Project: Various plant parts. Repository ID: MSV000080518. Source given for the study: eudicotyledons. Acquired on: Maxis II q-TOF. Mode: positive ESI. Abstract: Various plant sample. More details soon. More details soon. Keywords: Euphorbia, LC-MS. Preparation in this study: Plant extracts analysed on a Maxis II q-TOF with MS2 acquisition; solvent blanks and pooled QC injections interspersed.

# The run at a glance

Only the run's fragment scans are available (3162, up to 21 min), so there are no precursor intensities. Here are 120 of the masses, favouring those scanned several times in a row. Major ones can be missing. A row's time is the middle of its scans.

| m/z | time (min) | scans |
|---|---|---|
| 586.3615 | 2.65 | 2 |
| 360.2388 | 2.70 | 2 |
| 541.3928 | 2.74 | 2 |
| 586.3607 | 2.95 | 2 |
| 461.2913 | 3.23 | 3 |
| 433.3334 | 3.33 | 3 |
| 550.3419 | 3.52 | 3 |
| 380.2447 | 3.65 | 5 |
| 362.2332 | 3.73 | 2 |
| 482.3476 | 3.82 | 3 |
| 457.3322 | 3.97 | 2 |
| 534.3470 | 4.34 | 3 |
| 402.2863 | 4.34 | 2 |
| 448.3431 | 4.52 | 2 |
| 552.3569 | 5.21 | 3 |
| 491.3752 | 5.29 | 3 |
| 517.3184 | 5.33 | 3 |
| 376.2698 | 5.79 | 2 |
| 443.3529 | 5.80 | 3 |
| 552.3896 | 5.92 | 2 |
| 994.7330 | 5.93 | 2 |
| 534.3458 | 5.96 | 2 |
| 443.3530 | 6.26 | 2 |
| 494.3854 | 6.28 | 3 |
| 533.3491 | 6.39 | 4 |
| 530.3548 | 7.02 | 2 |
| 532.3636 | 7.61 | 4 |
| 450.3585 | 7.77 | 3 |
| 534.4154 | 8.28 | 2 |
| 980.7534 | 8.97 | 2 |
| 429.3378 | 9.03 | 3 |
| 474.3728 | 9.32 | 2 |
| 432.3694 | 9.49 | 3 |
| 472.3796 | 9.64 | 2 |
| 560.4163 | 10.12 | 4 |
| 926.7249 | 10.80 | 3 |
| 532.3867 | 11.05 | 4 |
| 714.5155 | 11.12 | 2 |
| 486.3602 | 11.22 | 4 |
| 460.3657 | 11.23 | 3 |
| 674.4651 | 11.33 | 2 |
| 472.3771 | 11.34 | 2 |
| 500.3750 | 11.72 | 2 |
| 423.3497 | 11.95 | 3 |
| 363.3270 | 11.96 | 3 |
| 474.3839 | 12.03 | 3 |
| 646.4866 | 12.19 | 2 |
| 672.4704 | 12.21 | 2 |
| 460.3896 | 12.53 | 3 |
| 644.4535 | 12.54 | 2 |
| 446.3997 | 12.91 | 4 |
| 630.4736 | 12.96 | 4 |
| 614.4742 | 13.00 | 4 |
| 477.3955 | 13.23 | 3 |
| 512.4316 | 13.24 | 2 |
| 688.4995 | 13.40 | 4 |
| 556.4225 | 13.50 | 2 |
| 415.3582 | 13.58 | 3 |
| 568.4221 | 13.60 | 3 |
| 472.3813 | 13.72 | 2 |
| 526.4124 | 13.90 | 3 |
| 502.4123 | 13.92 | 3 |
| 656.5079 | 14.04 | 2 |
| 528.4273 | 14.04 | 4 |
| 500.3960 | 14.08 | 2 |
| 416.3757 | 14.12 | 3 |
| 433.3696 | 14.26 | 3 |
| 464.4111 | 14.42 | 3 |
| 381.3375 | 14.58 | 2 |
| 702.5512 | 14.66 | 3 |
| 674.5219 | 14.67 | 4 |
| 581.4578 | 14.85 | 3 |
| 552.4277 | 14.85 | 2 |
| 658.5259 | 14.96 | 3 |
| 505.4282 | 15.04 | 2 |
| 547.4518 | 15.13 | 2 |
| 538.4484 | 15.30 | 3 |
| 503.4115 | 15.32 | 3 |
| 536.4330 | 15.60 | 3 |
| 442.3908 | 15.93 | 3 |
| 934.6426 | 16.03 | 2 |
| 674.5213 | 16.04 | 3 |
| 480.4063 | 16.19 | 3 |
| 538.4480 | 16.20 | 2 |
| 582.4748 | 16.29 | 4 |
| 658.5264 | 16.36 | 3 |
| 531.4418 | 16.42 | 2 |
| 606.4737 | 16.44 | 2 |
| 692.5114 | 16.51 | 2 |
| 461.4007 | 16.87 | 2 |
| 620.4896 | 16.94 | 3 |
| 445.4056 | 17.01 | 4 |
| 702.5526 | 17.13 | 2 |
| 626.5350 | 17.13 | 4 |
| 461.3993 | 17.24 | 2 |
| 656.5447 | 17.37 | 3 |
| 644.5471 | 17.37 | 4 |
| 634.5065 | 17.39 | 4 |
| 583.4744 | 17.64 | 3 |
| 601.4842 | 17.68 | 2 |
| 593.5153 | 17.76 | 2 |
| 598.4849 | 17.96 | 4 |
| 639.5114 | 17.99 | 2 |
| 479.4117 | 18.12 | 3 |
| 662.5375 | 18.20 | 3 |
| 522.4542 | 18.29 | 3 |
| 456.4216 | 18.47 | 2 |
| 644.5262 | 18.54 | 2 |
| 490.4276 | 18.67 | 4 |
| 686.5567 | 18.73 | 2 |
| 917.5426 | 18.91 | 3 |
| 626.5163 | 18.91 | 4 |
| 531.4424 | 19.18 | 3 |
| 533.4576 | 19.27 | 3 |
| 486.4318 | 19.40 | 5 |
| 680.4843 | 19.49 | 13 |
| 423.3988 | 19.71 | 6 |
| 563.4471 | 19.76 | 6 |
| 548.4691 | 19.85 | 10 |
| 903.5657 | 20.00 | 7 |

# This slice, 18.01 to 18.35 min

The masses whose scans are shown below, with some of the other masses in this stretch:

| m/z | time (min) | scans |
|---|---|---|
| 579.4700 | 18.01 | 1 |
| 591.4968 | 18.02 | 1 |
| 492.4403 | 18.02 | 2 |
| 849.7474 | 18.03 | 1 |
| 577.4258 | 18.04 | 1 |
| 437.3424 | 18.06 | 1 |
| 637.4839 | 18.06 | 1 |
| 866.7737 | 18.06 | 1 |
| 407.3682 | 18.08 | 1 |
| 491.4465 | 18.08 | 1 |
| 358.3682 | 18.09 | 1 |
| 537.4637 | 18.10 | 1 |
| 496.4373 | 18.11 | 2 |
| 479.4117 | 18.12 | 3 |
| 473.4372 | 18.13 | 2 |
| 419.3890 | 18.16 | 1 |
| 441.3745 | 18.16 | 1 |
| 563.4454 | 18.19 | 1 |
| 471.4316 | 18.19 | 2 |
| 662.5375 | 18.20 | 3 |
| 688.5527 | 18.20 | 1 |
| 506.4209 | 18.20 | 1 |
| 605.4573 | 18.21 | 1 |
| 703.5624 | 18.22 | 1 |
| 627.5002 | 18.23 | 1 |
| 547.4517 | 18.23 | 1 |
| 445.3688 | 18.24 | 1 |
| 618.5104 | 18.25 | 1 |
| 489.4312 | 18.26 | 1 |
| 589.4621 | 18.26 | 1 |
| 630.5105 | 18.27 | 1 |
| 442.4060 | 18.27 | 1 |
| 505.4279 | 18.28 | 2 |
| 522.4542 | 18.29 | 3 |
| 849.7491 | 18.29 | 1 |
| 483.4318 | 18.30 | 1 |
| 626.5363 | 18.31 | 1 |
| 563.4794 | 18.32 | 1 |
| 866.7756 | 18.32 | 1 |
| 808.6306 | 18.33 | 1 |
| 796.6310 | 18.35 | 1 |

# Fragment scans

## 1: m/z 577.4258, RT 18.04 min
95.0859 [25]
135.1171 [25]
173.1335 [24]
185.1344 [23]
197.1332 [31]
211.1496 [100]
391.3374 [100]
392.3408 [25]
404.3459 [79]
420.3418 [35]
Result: Low-mass fragments fit 173.1335 C13H17+, 95.0859 C7H11+. No confident formula. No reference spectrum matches.

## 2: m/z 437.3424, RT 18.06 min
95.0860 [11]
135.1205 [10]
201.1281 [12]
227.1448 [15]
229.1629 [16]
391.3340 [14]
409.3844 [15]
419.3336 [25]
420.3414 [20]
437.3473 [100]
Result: Losses from the precursor: H2O to 419.3336. Low-mass fragments fit 95.0860 C7H11+. No confident formula. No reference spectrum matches.

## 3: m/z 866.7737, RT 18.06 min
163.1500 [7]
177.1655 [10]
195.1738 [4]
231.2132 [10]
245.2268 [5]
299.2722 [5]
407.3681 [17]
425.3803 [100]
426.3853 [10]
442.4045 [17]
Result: Tentative composition C60H100NO2+. This ion alone may not settle the call. Estimated probability 0.70.
Annotated peaks: m/z 177.1655 C13H21+; m/z 231.2132 C17H27+; m/z 245.2268 C18H29+; m/z 407.3681 C30H47+; m/z 425.3803 C30H49O+; m/z 442.4045 C30H52NO+

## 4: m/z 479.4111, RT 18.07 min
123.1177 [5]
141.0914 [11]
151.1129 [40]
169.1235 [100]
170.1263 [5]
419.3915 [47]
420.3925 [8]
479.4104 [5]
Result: Composition C30H55O4+; not identified further. This ion alone may not settle the call. Estimated probability 0.96.
Annotated peaks: m/z 141.0914 C8H13O2+; m/z 151.1129 C10H15O+; m/z 169.1235 C10H17O2+; m/z 419.3915 C28H51O2+ (loss of C2H4O2); m/z 479.4104 C30H55O4+ (precursor)

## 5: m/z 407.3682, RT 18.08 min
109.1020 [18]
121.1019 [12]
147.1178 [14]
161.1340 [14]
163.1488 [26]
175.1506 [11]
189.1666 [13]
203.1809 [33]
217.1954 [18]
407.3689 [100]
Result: Composition C30H47+; not identified further. Estimated probability 0.96.
Annotated peaks: m/z 109.1020 C8H13+; m/z 203.1809 C15H23+; m/z 217.1954 C16H25+ (loss of C14H22); m/z 407.3689 C30H47+ (precursor)
Structure candidates for C30H50O2 [M+H-2H2O]+, most likely first: Betulin, C=C(C)C1CCC2(CO)CCC3(C)C(CCC4C5(C)CCC(O)C(C)(C)C5CCC43C)C12: 13%; none of these: 87%

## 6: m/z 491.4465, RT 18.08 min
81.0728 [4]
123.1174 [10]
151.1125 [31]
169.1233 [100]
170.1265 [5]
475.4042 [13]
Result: Tentative composition C32H59O3+. Estimated probability 0.56.
Annotated peaks: m/z 151.1125 C10H15O+; m/z 169.1233 C10H17O2+

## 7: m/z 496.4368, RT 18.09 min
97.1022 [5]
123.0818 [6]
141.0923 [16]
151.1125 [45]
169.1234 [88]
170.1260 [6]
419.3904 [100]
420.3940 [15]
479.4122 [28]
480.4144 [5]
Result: Tentative composition C30H58NO4+. Estimated probability 0.70.
Annotated peaks: m/z 97.1022 C7H13+; m/z 123.0818 C8H11O+; m/z 141.0923 C8H13O2+; m/z 151.1125 C10H15O+; m/z 169.1234 C10H17O2+; m/z 419.3904 C28H51O2+ (loss of C2H7NO2); m/z 479.4122 C30H55O4+ (loss of NH3)

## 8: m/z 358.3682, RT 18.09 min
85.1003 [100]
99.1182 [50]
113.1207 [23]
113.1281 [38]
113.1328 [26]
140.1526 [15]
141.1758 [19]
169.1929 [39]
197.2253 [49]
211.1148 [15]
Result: Tentative composition C22H48NO2+.

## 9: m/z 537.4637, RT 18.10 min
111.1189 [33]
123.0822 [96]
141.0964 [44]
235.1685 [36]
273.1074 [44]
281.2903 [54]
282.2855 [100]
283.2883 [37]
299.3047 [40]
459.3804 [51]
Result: Tentative composition C32H61N2O4+. This ion alone may not settle the call. Much of the strong signal is not assigned to this ion.

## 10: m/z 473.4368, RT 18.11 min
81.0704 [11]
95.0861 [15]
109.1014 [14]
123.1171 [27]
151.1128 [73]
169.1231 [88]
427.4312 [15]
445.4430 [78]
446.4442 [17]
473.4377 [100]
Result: Tentative composition C32H57O2+. Estimated probability 0.82.
Annotated peaks: m/z 81.0704 C6H9+; m/z 95.0861 C7H11+; m/z 109.1014 C8H13+; m/z 151.1128 C10H15O+; m/z 169.1231 C10H17O2+; m/z 427.4312 C31H55+ (loss of CH2O2); m/z 445.4430 C31H57O+ (loss of CO); m/z 473.4377 C32H57O2+ (precursor)

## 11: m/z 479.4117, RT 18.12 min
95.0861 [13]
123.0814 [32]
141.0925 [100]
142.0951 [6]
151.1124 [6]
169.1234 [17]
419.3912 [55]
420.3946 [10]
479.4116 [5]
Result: Composition C30H55O4+; not identified further. This ion alone may not settle the call. Estimated probability 0.96.
Annotated peaks: m/z 95.0861 C7H11+; m/z 123.0814 C8H11O+; m/z 141.0925 C8H13O2+; m/z 151.1124 C10H15O+; m/z 169.1234 C10H17O2+; m/z 419.3912 C28H51O2+ (loss of C2H4O2); m/z 479.4116 C30H55O4+ (precursor)

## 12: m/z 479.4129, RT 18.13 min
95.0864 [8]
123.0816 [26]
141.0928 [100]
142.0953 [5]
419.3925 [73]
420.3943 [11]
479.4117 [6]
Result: Tentative composition C30H55O4+. This ion alone may not settle the call.

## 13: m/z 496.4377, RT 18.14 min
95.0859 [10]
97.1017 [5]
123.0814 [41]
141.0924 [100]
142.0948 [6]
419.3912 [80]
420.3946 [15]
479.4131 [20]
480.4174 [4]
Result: Composition C30H58NO4+; not identified further. Estimated probability 0.99. Class: Prenol lipids.
Annotated peaks: m/z 95.0859 C7H11+; m/z 97.1017 C7H13+; m/z 123.0814 C8H11O+; m/z 141.0924 C8H13O2+; m/z 419.3912 C28H51O2+ (loss of C2H7NO2); m/z 479.4131 C30H55O4+ (loss of NH3)

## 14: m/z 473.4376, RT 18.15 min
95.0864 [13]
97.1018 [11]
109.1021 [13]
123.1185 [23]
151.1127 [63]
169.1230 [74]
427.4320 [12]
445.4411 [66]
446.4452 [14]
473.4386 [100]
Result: Tentative composition C32H57O2+. Estimated probability 0.82.
Annotated peaks: m/z 95.0864 C7H11+; m/z 97.1018 C7H13+; m/z 109.1021 C8H13+; m/z 151.1127 C10H15O+; m/z 169.1230 C10H17O2+; m/z 427.4320 C31H55+ (loss of CH2O2); m/z 445.4411 C31H57O+ (loss of CO); m/z 473.4386 C32H57O2+ (precursor)

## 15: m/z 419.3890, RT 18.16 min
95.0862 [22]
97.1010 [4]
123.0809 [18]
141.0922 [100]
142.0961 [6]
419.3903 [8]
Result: Composition C28H51O2+; not identified further. Possibly formed in the source. Estimated probability 0.97.
Annotated peaks: m/z 95.0862 C7H11+; m/z 97.1010 C7H13+; m/z 123.0809 C8H11O+; m/z 141.0922 C8H13O2+; m/z 419.3903 C28H51O2+ (precursor)

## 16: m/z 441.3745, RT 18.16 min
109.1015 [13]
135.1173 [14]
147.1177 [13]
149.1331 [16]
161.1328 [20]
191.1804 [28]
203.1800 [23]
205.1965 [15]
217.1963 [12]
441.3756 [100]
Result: Composition C30H49O2+; not identified further. Estimated probability 1.00. Class: Prenol lipids.
Annotated peaks: m/z 109.1015 C8H13+; m/z 191.1804 C14H23+; m/z 203.1800 C15H23+; m/z 205.1965 C15H25+; m/z 217.1963 C16H25+; m/z 441.3756 C30H49O2+ (precursor)

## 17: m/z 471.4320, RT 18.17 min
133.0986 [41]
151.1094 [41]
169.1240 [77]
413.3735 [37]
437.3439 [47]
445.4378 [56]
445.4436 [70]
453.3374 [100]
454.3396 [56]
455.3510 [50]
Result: Low-mass fragments fit 169.1240 C10H17O2+. No confident formula. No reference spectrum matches.

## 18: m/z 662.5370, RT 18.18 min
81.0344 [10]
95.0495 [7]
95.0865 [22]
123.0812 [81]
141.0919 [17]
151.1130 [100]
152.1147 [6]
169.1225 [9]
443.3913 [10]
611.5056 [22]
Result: C40H72NO6+; most likely C40H68O6 as [M+NH4]+. No structure assigned. Estimated probability 0.92.
Annotated peaks: m/z 81.0344 C5H5O+; m/z 95.0495 C6H7O+; m/z 95.0865 C7H11+; m/z 123.0812 C8H11O+; m/z 141.0919 C8H13O2+; m/z 151.1130 C10H15O+; m/z 169.1225 C10H17O2+; m/z 443.3913 C30H51O2+

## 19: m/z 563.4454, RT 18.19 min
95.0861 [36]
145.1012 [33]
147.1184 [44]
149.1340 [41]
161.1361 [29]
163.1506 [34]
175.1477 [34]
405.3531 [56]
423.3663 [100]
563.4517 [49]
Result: Tentative composition C38H59O3+. Estimated probability 0.56.
Annotated peaks: m/z 95.0861 C7H11+; m/z 145.1012 C11H13+; m/z 405.3531 C30H45+ (loss of C8H14O3); m/z 423.3663 C30H47O+ (loss of C8H12O2); m/z 563.4517 C38H59O3+ (precursor)

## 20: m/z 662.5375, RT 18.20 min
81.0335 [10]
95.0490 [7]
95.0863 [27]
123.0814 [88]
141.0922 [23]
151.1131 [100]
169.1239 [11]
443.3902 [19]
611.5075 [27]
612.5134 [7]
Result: C40H72NO6+; most likely C40H68O6 as [M+NH4]+. No structure assigned. Estimated probability 0.92.
Annotated peaks: m/z 81.0335 C5H5O+; m/z 95.0490 C6H7O+; m/z 95.0863 C7H11+; m/z 123.0814 C8H11O+; m/z 141.0922 C8H13O2+; m/z 151.1131 C10H15O+; m/z 169.1239 C10H17O2+; m/z 443.3902 C30H51O2+

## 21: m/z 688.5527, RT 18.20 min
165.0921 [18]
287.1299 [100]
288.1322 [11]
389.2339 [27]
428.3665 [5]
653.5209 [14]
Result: Ranked ion formulas (unconfirmed): C42H74NO6+ 0.65. If right, neutral C42H70O6, [M+NH4]+. Under C42H74NO6+: fragment formulas: 653.5209 C42H69O5+, 389.2339 C23H33O5+, 287.1299 C17H19O4+, 165.0921 C10H13O2+. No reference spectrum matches.

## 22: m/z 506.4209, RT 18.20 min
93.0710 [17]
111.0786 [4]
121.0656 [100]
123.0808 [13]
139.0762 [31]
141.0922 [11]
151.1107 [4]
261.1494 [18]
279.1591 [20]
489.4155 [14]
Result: Tentative composition C31H56NO4+. Estimated probability 0.78.
Annotated peaks: m/z 93.0710 C7H9+; m/z 121.0656 C8H9O+; m/z 123.0808 C8H11O+; m/z 139.0762 C8H11O2+; m/z 141.0922 C8H13O2+; m/z 261.1494 C16H21O3+; m/z 279.1591 C16H23O4+

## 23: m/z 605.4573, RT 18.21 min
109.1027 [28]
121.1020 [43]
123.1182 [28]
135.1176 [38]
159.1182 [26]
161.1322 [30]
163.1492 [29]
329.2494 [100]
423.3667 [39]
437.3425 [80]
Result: Tentative composition C40H61O4+. Estimated probability 0.81.
Annotated peaks: m/z 109.1027 C8H13+; m/z 329.2494 C22H33O2+; m/z 423.3667 C30H47O+ (loss of C10H14O3); m/z 437.3425 C30H45O2+ (loss of C10H16O2)

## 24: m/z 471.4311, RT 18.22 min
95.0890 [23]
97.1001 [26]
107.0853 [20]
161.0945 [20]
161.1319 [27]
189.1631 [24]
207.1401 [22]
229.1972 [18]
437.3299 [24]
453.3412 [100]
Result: Low-mass fragments fit 107.0853 C8H11+. No confident formula. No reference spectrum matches.

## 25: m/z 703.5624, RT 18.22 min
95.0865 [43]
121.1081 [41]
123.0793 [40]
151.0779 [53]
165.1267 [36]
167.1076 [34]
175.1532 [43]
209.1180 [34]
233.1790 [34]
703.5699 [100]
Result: Composition C42H75N2O6+; not identified further. This ion alone may not settle the call. Estimated probability 0.94.
Annotated peaks: m/z 95.0865 C7H11+; m/z 167.1076 C10H15O2+; m/z 209.1180 C12H17O3+; m/z 233.1790 C15H23NO+•; m/z 703.5699 C42H75N2O6+ (precursor)

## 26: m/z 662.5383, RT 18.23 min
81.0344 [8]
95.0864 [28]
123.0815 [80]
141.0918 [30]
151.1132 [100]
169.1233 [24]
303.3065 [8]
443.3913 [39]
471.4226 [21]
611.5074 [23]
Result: C40H72NO6+; most likely C40H68O6 as [M+NH4]+. No structure assigned. Estimated probability 0.92.
Annotated peaks: m/z 81.0344 C5H5O+; m/z 95.0864 C7H11+; m/z 123.0815 C8H11O+; m/z 141.0918 C8H13O2+; m/z 151.1132 C10H15O+; m/z 169.1233 C10H17O2+; m/z 303.3065 C22H39+; m/z 443.3913 C30H51O2+; m/z 471.4226 C32H55O2+ (loss of C8H17NO4)

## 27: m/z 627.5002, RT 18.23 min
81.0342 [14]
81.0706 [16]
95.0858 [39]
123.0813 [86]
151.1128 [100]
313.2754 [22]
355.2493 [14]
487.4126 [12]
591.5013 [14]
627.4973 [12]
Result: Appears at about the same time as scan 18, and together they fit one molecule, C40H68O6, as [M+NH4]+ there and [M+H-H2O]+ here. So this ion is probably C40H67O5+.
Annotated peaks: m/z 81.0342 C5H5O+; m/z 81.0706 C6H9+; m/z 95.0858 C7H11+; m/z 123.0813 C8H11O+; m/z 151.1128 C10H15O+; m/z 313.2754 C19H37O3+; m/z 355.2493 C20H35O5+; m/z 627.4973 C40H67O5+ (precursor)

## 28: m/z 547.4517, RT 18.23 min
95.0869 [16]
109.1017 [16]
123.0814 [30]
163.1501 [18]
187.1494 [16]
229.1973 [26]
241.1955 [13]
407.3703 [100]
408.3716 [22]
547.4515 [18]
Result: Ranked ion formulas (unconfirmed): C38H59O2+ 0.80. Under C38H59O2+: assigned product ions: 407.3703 C30H47+, 241.1955 C18H25+, 229.1973 C17H25+, 187.1494 C14H19+, 123.0814 C8H11O+, 109.1017 C8H13+, 95.0869 C7H11+. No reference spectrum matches.

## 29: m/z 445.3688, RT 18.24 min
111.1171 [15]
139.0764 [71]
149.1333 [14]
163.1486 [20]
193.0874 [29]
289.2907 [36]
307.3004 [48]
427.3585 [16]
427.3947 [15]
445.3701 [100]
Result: Composition C29H49O3+; not identified further. Estimated probability 0.91.
Annotated peaks: m/z 111.1171 C8H15+; m/z 139.0764 C8H11O2+; m/z 193.0874 C11H13O3+; m/z 289.2907 C21H37+ (loss of C8H12O3); m/z 307.3004 C21H39O+ (loss of C8H10O2); m/z 427.3585 C29H47O2+ (loss of H2O); m/z 445.3701 C29H49O3+ (precursor)

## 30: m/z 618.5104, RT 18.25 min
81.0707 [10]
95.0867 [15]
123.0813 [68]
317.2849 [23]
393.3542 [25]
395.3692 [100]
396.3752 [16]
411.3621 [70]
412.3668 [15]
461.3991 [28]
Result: Tentative composition C38H68NO5+. Estimated probability 0.72.
Annotated peaks: m/z 81.0707 C6H9+; m/z 95.0867 C7H11+; m/z 123.0813 C8H11O+; m/z 317.2849 C22H37O+; m/z 395.3692 C29H47+; m/z 411.3621 C29H47O+; m/z 461.3991 C30H53O3+ (loss of C8H15NO2)

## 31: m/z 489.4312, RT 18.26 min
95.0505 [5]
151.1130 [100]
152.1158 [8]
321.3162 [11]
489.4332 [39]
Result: Tentative composition C32H57O3+. Possibly formed in the source. Estimated probability 0.73.
Annotated peaks: m/z 95.0505 C6H7O+; m/z 151.1130 C10H15O+; m/z 321.3162 C22H41O+ (loss of C10H16O2); m/z 489.4332 C32H57O3+ (precursor)

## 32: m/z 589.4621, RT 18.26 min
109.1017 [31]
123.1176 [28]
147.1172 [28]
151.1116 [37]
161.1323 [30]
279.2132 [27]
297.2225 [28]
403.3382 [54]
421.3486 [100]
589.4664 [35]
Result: Composition C40H61O3+; not identified further. Estimated probability 0.96.
Annotated peaks: m/z 109.1017 C8H13+; m/z 151.1116 C10H15O+; m/z 279.2132 C21H27+; m/z 297.2225 C21H29O+; m/z 403.3382 C30H43+ (loss of C10H18O3); m/z 421.3486 C30H45O+ (loss of C10H16O2); m/z 589.4664 C40H61O3+ (precursor)

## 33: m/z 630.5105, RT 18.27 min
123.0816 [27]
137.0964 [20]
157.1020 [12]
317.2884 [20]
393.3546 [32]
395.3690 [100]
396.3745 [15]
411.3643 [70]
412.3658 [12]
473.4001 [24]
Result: Tentative composition C39H68NO5+. Estimated probability 0.72.
Annotated peaks: m/z 123.0816 C8H11O+; m/z 137.0964 C9H13O+; m/z 157.1020 C12H13+; m/z 393.3546 C29H45+; m/z 395.3690 C29H47+; m/z 411.3643 C29H47O+; m/z 473.4001 C31H53O3+ (loss of C8H15NO2)

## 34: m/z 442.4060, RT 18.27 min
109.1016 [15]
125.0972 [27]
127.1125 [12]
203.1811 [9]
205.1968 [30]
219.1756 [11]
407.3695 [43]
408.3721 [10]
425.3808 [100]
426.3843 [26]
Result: Tentative composition C30H52NO+. A better scan would help confirm this. Estimated probability 0.81.
Annotated peaks: m/z 109.1016 C8H13+; m/z 125.0972 C8H13O+; m/z 127.1125 C8H15O+; m/z 203.1811 C15H23+; m/z 205.1968 C15H25+; m/z 219.1756 C15H23O+; m/z 407.3695 C30H47+ (loss of H2O + NH3); m/z 425.3808 C30H49O+ (loss of NH3)

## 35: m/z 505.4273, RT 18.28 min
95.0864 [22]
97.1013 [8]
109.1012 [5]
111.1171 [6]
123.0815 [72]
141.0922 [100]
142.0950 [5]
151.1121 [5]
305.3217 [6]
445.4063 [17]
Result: Tentative composition C32H57O4+. Estimated probability 0.72.
Annotated peaks: m/z 95.0864 C7H11+; m/z 97.1013 C7H13+; m/z 109.1012 C8H13+; m/z 111.1171 C8H15+; m/z 123.0815 C8H11O+; m/z 141.0922 C8H13O2+; m/z 151.1121 C10H15O+; m/z 305.3217 C22H41+; m/z 445.4063 C30H53O2+ (loss of C2H4O2)

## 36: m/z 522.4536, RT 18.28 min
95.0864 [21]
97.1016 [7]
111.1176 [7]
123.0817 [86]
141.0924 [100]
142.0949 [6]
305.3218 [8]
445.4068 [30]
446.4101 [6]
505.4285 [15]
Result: C32H60NO4+; most likely C32H56O4 as [M+NH4]+. No structure assigned. A better scan would help confirm this. Estimated probability 0.74.
Annotated peaks: m/z 95.0864 C7H11+; m/z 97.1016 C7H13+; m/z 111.1176 C8H15+; m/z 123.0817 C8H11O+; m/z 141.0924 C8H13O2+; m/z 305.3218 C22H41+; m/z 445.4068 C30H53O2+ (loss of C2H7NO2); m/z 505.4285 C32H57O4+ (loss of NH3)

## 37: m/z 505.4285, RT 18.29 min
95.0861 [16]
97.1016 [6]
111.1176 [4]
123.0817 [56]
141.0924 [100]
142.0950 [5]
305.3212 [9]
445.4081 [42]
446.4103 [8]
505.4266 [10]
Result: Comes out with scan 36, and together they fit one molecule, C32H56O4, as [M+NH4]+ there and [M+H]+ here. That would make the ion C32H57O4+.
Annotated peaks: m/z 95.0861 C7H11+; m/z 97.1016 C7H13+; m/z 111.1176 C8H15+; m/z 123.0817 C8H11O+; m/z 141.0924 C8H13O2+; m/z 305.3212 C22H41+; m/z 445.4081 C30H53O2+ (loss of C2H4O2); m/z 505.4266 C32H57O4+ (precursor)

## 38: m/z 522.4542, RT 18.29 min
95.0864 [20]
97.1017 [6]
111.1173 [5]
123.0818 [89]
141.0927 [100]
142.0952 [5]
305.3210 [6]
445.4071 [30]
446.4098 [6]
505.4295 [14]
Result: C32H60NO4+; most likely C32H56O4 as [M+NH4]+. No structure assigned. A better scan would help confirm this. Estimated probability 0.74.
Annotated peaks: m/z 95.0864 C7H11+; m/z 97.1017 C7H13+; m/z 111.1173 C8H15+; m/z 123.0818 C8H11O+; m/z 305.3210 C22H41+; m/z 445.4071 C30H53O2+ (loss of C2H7NO2); m/z 505.4295 C32H57O4+ (loss of NH3)

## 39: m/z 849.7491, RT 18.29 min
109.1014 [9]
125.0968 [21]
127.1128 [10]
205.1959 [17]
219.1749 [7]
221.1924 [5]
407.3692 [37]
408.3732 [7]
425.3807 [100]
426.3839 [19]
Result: Composition C60H97O2+; not identified further. A better scan would help confirm this. Estimated probability 0.92.
Annotated peaks: m/z 109.1014 C8H13+; m/z 125.0968 C8H13O+; m/z 127.1128 C8H15O+; m/z 205.1959 C15H25+; m/z 219.1749 C15H23O+; m/z 221.1924 C15H25O+; m/z 407.3692 C30H47+; m/z 425.3807 C30H49O+

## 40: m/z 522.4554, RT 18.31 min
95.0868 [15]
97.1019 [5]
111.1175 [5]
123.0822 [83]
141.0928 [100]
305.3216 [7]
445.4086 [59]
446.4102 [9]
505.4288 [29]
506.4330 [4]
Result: Tentative composition C32H60NO4+. A better scan would help confirm this. Much of the strong signal is not assigned to this ion.

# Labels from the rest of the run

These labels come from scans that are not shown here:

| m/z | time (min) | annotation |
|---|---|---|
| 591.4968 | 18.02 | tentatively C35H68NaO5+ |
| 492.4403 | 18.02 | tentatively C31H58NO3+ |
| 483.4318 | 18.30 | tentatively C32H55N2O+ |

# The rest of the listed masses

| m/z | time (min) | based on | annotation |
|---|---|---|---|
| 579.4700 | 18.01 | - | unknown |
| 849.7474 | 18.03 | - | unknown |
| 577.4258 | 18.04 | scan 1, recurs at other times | unknown (perhaps background, or a peak's tail) |
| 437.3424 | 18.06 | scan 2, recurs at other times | unknown (perhaps background, or a peak's tail) |
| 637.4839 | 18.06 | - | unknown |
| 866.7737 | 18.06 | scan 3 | tentatively C60H100NO2+ |
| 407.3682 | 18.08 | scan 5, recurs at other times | C30H47+ (perhaps background, or a peak's tail) |
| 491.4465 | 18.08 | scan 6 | tentatively C32H59O3+ |
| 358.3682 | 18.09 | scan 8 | tentatively C22H48NO2+ |
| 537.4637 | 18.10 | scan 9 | tentatively C32H61N2O4+ (the spectrum may be mixed) |
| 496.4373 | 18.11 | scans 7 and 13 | tentatively C30H58NO4+ |
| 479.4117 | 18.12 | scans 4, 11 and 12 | probably C30H55O4+ |
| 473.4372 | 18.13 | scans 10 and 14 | tentatively C32H57O2+ |
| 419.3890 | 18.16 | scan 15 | probably C28H51O2+ |
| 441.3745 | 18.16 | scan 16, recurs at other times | C30H49O2+ (perhaps background, or a peak's tail) |
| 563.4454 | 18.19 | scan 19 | tentatively C38H59O3+ |
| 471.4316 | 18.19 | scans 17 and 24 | unknown |
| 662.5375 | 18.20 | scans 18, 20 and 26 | probably C40H68O6 [M+NH4]+ |
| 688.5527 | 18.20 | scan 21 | unknown |
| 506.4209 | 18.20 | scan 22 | tentatively C31H56NO4+ |
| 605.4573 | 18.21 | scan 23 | tentatively C40H61O4+ |
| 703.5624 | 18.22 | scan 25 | probably C42H75N2O6+ |
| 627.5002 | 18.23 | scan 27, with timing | probably [M+H-H2O]+ of the molecule that gives 662.5375 (C40H68O6) |
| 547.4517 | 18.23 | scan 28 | unknown |
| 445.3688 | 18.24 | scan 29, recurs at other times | C29H49O3+ (perhaps background, or a peak's tail) |
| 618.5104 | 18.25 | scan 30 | tentatively C38H68NO5+ |
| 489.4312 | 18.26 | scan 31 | tentatively C32H57O3+ |
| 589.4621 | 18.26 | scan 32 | C40H61O3+ |
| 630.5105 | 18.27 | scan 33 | tentatively C39H68NO5+ |
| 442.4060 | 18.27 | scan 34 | tentatively C30H52NO+ |
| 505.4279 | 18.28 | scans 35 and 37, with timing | probably [M+H]+ of the molecule that gives 522.4542 (C32H56O4) |
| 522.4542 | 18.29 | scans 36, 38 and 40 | probably C32H56O4 [M+NH4]+ |
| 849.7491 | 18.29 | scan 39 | probably C60H97O2+ |
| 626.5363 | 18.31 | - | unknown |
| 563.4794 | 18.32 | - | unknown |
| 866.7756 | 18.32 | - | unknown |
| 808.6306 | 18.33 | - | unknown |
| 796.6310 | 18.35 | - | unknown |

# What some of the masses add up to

- At 18.20 min, 2 masses probably come from one molecule, C40H68O6: 662.5375 [M+NH4]+ and 627.5002 [M+H-H2O]+.
- At 18.29 min, 2 masses probably come from one molecule, C32H56O4: 522.4542 [M+NH4]+ and 505.4279 [M+H]+.